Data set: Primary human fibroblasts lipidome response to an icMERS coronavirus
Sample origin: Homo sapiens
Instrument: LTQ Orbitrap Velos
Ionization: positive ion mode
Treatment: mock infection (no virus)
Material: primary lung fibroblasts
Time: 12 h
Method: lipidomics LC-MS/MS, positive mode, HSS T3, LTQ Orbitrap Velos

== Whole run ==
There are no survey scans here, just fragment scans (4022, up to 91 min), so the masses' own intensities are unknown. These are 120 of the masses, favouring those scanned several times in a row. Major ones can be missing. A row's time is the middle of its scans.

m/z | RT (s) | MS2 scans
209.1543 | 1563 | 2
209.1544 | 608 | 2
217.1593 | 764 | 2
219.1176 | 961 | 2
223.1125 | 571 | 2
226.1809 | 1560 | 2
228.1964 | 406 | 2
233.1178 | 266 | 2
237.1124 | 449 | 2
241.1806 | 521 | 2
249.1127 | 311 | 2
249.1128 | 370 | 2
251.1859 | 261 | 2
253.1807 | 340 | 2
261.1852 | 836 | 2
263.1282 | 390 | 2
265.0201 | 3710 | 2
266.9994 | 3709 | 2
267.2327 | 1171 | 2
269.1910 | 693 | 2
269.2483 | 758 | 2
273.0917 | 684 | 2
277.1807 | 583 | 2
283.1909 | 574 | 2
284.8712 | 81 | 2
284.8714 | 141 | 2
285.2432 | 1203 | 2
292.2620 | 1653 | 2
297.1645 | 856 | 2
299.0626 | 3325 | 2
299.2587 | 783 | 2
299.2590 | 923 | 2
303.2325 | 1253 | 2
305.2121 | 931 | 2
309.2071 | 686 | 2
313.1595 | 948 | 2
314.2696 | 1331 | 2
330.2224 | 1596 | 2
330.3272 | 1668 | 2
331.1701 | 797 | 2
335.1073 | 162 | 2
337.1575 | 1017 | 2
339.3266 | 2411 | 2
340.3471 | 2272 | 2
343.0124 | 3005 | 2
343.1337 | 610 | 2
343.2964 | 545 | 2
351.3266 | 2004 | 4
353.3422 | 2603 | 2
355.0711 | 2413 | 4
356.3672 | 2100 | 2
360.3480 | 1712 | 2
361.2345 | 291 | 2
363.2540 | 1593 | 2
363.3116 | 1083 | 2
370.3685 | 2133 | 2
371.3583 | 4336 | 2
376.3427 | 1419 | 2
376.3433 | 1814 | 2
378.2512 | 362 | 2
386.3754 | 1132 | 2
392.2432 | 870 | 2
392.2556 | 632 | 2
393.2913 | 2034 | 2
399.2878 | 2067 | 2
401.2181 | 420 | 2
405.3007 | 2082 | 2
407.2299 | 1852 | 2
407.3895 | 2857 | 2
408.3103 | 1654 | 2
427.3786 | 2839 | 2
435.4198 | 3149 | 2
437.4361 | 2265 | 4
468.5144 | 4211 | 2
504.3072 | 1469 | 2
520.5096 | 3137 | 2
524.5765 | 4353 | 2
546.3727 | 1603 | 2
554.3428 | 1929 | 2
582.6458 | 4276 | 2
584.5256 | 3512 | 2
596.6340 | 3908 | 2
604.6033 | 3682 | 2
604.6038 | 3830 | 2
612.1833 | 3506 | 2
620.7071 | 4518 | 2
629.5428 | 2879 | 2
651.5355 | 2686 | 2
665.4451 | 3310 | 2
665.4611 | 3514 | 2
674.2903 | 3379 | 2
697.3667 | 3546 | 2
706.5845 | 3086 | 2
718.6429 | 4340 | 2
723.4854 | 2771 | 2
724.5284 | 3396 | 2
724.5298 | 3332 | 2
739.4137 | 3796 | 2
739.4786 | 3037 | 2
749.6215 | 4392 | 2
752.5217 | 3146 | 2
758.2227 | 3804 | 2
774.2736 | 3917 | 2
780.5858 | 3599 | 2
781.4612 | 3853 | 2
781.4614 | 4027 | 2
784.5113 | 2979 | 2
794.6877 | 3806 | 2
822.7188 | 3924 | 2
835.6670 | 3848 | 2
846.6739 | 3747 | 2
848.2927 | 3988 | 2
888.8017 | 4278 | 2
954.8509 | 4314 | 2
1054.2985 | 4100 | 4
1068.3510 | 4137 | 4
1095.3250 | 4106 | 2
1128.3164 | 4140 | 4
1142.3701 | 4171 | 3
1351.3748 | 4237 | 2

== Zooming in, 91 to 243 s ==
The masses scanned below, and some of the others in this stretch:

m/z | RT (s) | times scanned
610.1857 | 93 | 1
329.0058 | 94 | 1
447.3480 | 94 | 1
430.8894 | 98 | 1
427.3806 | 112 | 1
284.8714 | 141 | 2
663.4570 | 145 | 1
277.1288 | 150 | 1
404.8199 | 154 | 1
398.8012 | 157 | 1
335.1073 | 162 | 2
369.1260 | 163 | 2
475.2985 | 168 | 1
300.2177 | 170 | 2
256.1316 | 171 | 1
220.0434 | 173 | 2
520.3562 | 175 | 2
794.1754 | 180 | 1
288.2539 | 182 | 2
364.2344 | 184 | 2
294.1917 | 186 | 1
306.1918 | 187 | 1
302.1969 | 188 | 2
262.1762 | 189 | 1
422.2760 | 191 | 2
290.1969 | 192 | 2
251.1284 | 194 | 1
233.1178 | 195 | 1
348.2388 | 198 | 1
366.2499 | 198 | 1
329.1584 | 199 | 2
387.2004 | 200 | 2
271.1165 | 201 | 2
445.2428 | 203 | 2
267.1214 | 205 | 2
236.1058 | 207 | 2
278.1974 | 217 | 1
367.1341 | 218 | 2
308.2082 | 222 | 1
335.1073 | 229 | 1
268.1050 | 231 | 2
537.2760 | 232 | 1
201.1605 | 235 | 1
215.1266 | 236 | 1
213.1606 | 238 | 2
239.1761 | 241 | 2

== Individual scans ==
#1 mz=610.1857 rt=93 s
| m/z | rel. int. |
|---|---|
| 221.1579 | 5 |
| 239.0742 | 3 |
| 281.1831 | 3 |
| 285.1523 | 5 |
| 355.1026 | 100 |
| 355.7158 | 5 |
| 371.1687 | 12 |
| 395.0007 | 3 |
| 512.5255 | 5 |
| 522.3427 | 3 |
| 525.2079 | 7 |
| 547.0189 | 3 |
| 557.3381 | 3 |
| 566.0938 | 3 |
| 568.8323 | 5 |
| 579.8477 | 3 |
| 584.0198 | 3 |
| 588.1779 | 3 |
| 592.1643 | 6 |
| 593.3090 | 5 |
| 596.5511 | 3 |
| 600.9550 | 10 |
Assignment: Likely siloxane background ion. This scan alone may not settle the call. Estimated probability 0.93.

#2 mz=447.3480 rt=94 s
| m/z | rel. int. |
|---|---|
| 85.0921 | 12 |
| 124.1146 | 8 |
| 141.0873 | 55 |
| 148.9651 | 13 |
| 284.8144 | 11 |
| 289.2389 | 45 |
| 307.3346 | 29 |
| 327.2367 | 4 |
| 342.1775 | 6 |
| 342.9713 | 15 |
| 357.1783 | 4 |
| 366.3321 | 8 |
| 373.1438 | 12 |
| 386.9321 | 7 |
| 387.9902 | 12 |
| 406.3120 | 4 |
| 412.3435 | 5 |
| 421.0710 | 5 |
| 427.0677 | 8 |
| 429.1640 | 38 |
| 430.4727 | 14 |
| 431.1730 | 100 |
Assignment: Tentative composition C28H47O4+. Some main peaks are unassigned, so the spectrum may be mixed.

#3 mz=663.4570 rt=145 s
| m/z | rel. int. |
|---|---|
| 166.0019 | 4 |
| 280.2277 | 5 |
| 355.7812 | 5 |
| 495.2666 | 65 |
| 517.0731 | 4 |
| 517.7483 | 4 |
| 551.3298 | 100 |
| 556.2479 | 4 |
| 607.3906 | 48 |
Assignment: Likely Tris(2,4-di-tert-butylphenyl)phosphate, CC(C)(C)c1ccc(OP(=O)(Oc2ccc(C(C)(C)C)cc2C(C)(C)C)Oc2ccc(C(C)(C)C)cc2C(C)(C)C)c(C(C)(C)C)c1 (C42H63O4P, [M+H]+). Estimated probability 0.78. Likely class: Organic phosphoric acids and derivatives.
Peak assignments: 607.3906 C38H56O4P+ loss of C4H8 | 551.3298 C34H48O4P+ | 495.2666 C30H40O4P+
Candidates for C42H63O4P [M+H]+, with the chance of each: Tris(2,4-di-tert-butylphenyl)phosphate, CC(C)(C)c1ccc(OP(=O)(Oc2ccc(C(C)(C)C)cc2C(C)(C)C)Oc2ccc(C(C)(C)C)cc2C(C)(C)C)c(C(C)(C)C)c1 78% | tris(3,5-ditert-butylphenyl) phosphate, CC(C)(C)c1cc(OP(=O)(Oc2cc(C(C)(C)C)cc(C(C)(C)C)c2)Oc2cc(C(C)(C)C)cc(C(C)(C)C)c2)cc(C(C)(C)C)c1 4% | something else 18%

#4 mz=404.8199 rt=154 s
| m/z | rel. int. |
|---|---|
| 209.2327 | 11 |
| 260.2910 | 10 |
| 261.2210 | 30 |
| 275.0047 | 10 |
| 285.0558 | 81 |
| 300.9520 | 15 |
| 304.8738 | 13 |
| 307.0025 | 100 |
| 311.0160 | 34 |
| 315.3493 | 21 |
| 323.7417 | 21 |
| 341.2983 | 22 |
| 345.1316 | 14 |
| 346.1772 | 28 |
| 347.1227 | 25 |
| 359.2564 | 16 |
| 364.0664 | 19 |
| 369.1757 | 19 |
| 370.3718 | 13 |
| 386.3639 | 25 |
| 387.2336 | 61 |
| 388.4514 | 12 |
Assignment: Likely inorganic or metal-containing ion. This scan alone may not settle the call. Estimated probability 0.78.

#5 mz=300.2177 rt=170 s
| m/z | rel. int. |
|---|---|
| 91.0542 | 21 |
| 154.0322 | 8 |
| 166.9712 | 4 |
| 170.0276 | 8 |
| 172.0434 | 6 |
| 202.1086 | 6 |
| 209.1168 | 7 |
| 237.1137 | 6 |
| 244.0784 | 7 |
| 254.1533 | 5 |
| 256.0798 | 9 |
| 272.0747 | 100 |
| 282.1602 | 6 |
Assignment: Tentative composition C16H30NO4+. This scan alone may not settle the call.

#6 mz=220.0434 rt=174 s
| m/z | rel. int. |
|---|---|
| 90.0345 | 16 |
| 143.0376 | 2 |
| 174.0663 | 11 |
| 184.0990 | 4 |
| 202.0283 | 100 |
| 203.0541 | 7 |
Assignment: Tentative composition C11H10NO2S+. This scan alone may not settle the call. Some main peaks are unassigned, so the spectrum may be mixed.

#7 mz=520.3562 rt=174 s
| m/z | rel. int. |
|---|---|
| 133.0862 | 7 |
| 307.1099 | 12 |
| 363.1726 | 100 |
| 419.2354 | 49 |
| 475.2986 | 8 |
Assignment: C30H51NO4P+; most likely C30H47O4P as [M+NH4]+. No structure assigned. Estimated probability 0.75.
Peak assignments: 475.2986 C28H44O4P+ loss of C2H7N | 419.2354 C24H36O4P+ | 363.1726 C20H28O4P+ | 307.1099 C16H20O4P+
Candidates for C30H47O4P [M+NH4]+, with the chance of each: bis(2,4-ditert-butylphenyl) ethyl phosphate, CCOP(=O)(Oc1ccc(C(C)(C)C)cc1C(C)(C)C)Oc1ccc(C(C)(C)C)cc1C(C)(C)C 37% | something else 63%

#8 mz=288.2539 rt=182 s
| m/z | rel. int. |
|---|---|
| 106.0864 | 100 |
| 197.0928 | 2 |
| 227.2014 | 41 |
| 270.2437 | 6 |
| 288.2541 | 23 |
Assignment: [M+H]+ of C16H33NO3; probably Lauryl diethanolamide, CCCCCCCCCCCC(=O)N(CCO)CCO or a near isomer. Estimated probability 0.83. Likely class: Fatty Acyls.
Peak assignments: 288.2541 C16H34NO3+ precursor | 270.2437 C16H32NO2+ loss of H2O | 227.2014 C14H27O2+ loss of C2H7NO | 106.0864 C4H12NO2+
Candidates for C16H33NO3 [M+H]+, with the chance of each: Lauryl diethanolamide, CCCCCCCCCCCC(=O)N(CCO)CCO 43% | something else 57%

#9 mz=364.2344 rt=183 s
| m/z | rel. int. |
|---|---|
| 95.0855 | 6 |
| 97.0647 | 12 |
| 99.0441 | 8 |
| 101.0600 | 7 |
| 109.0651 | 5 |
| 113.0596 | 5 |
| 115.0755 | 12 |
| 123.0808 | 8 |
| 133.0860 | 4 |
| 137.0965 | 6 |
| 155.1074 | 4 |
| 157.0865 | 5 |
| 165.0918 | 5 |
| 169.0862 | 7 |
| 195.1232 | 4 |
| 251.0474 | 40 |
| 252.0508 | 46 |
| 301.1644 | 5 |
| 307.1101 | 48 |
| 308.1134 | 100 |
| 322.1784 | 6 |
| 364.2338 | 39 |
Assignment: Tentative composition C17H34NO7+. Some main peaks are unassigned, so the spectrum may be mixed.

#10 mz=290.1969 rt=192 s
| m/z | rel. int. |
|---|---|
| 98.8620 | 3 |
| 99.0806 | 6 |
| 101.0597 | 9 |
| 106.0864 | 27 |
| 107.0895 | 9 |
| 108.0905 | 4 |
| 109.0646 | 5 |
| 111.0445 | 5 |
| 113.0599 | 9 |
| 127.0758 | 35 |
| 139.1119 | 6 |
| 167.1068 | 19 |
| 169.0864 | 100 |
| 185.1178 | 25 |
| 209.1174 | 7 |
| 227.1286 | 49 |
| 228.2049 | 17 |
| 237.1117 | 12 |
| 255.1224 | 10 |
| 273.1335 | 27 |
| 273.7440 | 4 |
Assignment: Tentative composition C14H28NO5+.

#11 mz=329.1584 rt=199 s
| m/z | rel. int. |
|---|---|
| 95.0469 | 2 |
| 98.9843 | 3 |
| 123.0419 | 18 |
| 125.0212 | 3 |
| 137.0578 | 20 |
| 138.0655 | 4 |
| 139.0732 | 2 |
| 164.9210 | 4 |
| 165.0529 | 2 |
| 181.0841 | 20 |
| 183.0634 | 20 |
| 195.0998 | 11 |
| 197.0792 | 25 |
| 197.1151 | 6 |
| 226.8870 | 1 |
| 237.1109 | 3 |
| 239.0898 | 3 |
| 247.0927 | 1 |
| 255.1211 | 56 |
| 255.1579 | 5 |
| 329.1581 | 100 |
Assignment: Tentative composition C14H26NaO7+. This scan alone may not settle the call. Estimated probability 0.70.
Peak assignments: 329.1581 C14H26NaO7+ precursor | 255.1579 C12H24NaO4+ loss of C2H2O3 | 255.1211 C11H20NaO5+ loss of C3H6O2 | 239.0898 C10H16NaO5+ loss of C4H10O2 | 237.1109 C11H18NaO4+ loss of C3H8O3 | 197.1151 C9H18NaO3+ | 197.0792 C8H14NaO4+ | 195.0998 C9H16NaO3+ | 183.0634 C7H12NaO4+ | 181.0841 C8H14NaO3+ | 139.0732 C6H12NaO2+ | 137.0578 C6H10NaO2+ | 125.0212 C4H6NaO3+ | 123.0419 C5H8NaO2+

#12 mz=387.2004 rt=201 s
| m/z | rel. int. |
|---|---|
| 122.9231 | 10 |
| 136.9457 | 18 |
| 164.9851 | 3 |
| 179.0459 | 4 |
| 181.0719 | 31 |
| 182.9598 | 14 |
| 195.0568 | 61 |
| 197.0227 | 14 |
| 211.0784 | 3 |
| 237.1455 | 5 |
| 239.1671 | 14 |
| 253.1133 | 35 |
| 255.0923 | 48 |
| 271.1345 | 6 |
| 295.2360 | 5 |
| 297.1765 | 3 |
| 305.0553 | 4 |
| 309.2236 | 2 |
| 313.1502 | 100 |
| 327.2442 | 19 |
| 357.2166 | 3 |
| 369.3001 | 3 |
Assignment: Tentative composition C17H32NaO8+. This scan alone may not settle the call. Some main peaks are unassigned, so the spectrum may be mixed.

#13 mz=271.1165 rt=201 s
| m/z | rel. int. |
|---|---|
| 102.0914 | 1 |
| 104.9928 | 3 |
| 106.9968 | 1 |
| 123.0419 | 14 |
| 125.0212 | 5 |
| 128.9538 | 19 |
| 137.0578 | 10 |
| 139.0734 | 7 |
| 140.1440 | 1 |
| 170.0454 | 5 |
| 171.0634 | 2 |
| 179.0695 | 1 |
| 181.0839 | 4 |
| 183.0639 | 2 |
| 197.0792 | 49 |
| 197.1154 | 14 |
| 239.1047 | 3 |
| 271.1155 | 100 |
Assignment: Losses from the precursor: C2H2O3 to 197.1154, C5H8O4 to 139.0734.

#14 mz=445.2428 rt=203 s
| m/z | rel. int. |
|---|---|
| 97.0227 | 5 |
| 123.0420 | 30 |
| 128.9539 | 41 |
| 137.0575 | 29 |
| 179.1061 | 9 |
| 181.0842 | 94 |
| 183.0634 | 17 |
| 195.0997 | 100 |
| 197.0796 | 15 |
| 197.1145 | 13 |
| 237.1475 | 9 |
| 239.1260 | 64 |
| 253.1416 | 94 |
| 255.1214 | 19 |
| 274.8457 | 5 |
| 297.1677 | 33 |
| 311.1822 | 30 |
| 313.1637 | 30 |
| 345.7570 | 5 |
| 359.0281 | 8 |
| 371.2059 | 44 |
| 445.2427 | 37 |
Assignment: Tentative composition C20H38NaO9+. Estimated probability 0.69.
Peak assignments: 445.2427 C20H38NaO9+ precursor | 313.1637 C14H26NaO6+ | 311.1822 C15H28NaO5+ | 297.1677 C14H26NaO5+ | 255.1214 C11H20NaO5+ | 253.1416 C12H22NaO4+ | 239.1260 C11H20NaO4+ | 237.1475 C12H22NaO3+ | 197.1145 C9H18NaO3+ | 197.0796 C8H14NaO4+ | 195.0997 C9H16NaO3+ | 183.0634 C7H12NaO4+ | 181.0842 C8H14NaO3+ | 179.1061 C11H15O2+ | 137.0575 C6H10NaO2+ | 123.0420 C5H8NaO2+

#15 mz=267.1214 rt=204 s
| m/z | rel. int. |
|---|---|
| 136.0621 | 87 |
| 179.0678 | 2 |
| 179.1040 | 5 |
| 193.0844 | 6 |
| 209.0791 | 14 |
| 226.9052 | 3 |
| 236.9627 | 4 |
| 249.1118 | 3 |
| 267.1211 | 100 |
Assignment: Tentative composition C12H20NaO5+. The call may need more than this one scan.

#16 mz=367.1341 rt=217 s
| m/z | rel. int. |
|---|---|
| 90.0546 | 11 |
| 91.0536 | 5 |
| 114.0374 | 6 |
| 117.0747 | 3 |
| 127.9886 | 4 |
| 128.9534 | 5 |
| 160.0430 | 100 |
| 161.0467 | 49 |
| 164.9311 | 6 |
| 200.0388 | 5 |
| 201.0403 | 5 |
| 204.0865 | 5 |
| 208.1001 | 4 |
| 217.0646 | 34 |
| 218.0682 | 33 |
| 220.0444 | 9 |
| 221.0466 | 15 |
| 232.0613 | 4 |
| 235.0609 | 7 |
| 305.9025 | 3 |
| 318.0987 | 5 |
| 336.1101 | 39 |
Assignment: Tentatively COC(=O)C(NC(=O)Cc1ccccc1)C1NC(C(=O)O)C(C)(C)S1 (C17H22N2O5S, [M+H]+). This scan alone may not settle the call. Estimated probability 0.60.
Peak assignments: 235.0609 C12H11O5+ | 218.0682 C11H10N2O3+• | 208.1001 C8H18NO3S+ | 204.0865 C8H14NO5+ | 200.0388 C8H10NO3S+ | 160.0430 C6H10NO2S+ | 114.0374 C5H8NS+ | 91.0536 C7H7+ | 90.0546 C3H8NO2+
Candidates for C17H22N2O5S [M+H]+, with the chance of each: COC(=O)C(NC(=O)Cc1ccccc1)C1NC(C(=O)O)C(C)(C)S1 60% | something else 40%

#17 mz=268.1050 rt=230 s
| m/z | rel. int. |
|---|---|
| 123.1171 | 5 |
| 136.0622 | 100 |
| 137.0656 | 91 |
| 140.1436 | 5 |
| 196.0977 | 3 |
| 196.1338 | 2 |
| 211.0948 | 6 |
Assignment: [M+H]+ of C10H13N5O4; a weak lead is Adenosine, Nc1ncnc2c1ncn2C1OC(CO)C(O)C1O or something close to it. This scan alone may not settle the call. Estimated probability 0.55.
Peak assignments: 136.0622 C5H6N5+
Candidates for C10H13N5O4 [M+H]+, with the chance of each: Adenosine, Nc1ncnc2c1ncn2C1OC(CO)C(O)C1O 31% | 2-(hydroxymethyl)-5-(2-imino-1H-purin-9-yl)oxolane-3,4-diol, N=c1nc2c(c[nH]1)ncn2C1OC(CO)C(O)C1O 3% | something else 66%

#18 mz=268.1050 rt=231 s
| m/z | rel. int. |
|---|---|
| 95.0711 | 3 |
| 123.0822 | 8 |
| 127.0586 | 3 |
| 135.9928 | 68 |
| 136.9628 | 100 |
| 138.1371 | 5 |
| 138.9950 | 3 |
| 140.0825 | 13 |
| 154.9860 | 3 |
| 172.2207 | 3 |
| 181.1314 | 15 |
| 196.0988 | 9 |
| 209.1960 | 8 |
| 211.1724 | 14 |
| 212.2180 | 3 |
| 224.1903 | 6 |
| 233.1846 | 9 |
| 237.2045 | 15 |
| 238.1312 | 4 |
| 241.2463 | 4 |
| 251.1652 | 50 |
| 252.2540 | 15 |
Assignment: Tentative composition C10H14N5O4+. This scan alone may not settle the call. Some main peaks are unassigned, so the spectrum may be mixed.

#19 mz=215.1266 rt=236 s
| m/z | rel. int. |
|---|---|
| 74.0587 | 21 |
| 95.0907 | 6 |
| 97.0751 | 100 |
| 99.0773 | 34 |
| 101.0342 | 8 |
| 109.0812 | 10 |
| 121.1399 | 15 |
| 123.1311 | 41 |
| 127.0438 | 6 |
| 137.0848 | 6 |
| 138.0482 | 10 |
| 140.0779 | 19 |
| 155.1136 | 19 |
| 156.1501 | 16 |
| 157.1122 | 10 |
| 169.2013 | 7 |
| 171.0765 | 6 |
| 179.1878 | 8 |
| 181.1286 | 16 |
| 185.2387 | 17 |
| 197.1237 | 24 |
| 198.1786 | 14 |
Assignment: By mass alone: 171.0765 C7H11N2O3+.

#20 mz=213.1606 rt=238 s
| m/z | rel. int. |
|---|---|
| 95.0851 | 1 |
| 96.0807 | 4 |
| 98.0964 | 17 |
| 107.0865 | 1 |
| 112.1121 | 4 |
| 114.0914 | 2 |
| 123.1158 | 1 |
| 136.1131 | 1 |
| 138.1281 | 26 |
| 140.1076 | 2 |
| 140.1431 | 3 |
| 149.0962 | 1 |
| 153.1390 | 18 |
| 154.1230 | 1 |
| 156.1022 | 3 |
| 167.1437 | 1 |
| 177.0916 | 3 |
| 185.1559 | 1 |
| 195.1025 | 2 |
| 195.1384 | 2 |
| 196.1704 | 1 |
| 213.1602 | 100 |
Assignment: Tentative composition C11H21N2O2+. Estimated probability 0.73.
Peak assignments: 213.1602 C11H21N2O2+ precursor | 156.1022 C8H14NO2+ loss of C3H7N | 154.1230 C9H16NO+ loss of C2H5NO | 153.1390 C9H17N2+ loss of C2H4O2 | 140.1431 C9H18N+ loss of C2H3NO2 | 140.1076 C8H14NO+ loss of C3H7NO | 138.1281 C9H16N+ loss of C2H5NO2 | 136.1131 C9H14N+ loss of C2H7NO2 | 114.0914 C6H12NO+ loss of C5H9NO | 112.1121 C7H14N+ | 98.0964 C6H12N+ | 96.0807 C6H10N+ | 95.0851 C7H11+

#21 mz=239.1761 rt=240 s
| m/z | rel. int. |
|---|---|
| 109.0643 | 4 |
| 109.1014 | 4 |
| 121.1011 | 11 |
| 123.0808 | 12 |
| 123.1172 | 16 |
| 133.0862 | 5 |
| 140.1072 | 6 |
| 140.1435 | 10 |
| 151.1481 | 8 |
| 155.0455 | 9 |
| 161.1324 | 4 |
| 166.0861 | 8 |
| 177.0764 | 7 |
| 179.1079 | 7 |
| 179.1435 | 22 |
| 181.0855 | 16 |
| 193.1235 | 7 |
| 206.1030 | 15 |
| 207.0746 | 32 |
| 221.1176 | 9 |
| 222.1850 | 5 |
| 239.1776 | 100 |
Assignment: By mass alone: 161.1324 C12H17+, 151.1481 C11H19+, 140.1435 C9H18N+, 140.1072 C8H14NO+, 123.1172 C9H15+, 123.0808 C8H11O+, 121.1011 C9H13+, 109.1014 C8H13+.

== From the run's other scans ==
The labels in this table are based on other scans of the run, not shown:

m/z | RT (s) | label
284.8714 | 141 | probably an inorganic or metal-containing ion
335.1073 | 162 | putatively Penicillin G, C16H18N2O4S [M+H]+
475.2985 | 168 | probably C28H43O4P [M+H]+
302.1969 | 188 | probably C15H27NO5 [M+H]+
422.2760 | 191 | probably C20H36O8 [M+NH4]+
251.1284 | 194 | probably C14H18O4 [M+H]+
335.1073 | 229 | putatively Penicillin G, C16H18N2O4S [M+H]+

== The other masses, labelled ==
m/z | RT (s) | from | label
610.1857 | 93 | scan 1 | probably a siloxane background ion
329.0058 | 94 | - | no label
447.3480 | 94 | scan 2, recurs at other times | tentatively C28H47O4+ (the spectrum may be mixed) (perhaps background, or a peak's tail)
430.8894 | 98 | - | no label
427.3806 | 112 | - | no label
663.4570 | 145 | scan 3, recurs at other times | likely Tris(2,4-di-tert-butylphenyl)phosphate, C42H63O4P [M+H]+, usually a lab contaminant (perhaps background, or a peak's tail)
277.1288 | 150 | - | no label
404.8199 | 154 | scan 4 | probably an inorganic or metal-containing ion
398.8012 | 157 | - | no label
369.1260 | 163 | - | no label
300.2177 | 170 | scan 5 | tentatively C16H30NO4+
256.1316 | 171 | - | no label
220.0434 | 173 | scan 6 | tentatively C11H10NO2S+ (the spectrum may be mixed)
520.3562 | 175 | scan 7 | probably C30H47O4P [M+NH4]+
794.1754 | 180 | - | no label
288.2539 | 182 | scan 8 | likely Lauryl diethanolamide or an isomer, C16H33NO3 [M+H]+, usually a lab contaminant
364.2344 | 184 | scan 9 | tentatively C17H34NO7+ (the spectrum may be mixed)
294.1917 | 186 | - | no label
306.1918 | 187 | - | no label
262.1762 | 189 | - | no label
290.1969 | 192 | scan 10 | tentatively C14H28NO5+
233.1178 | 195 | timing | probably [M+H-H2O]+ of the molecule that gives 251.1284 (C14H18O4)
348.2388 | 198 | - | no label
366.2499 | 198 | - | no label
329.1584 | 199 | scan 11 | tentatively C14H26NaO7+
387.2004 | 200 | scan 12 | tentatively C17H32NaO8+ (the spectrum may be mixed)
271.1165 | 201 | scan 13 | no label
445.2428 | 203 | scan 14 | tentatively C20H38NaO9+
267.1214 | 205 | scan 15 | tentatively C12H20NaO5+
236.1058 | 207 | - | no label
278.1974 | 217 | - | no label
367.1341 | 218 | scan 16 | tentatively COC(=O)C(NC(=O)Cc1ccccc1)C1NC(C(=O)O)C(C)(C)S1, C17H22N2O5S [M+H]+
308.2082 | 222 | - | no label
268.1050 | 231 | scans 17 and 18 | tentatively Adenosine or an isomer, C10H13N5O4 [M+H]+
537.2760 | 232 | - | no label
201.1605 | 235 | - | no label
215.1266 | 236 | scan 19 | no label
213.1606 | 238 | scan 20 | tentatively C11H21N2O2+
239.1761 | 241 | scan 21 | no label

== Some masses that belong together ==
- At 194 s, 2 masses probably come from one molecule, C14H18O4: 251.1284 [M+H]+ and 233.1178 [M+H-H2O]+.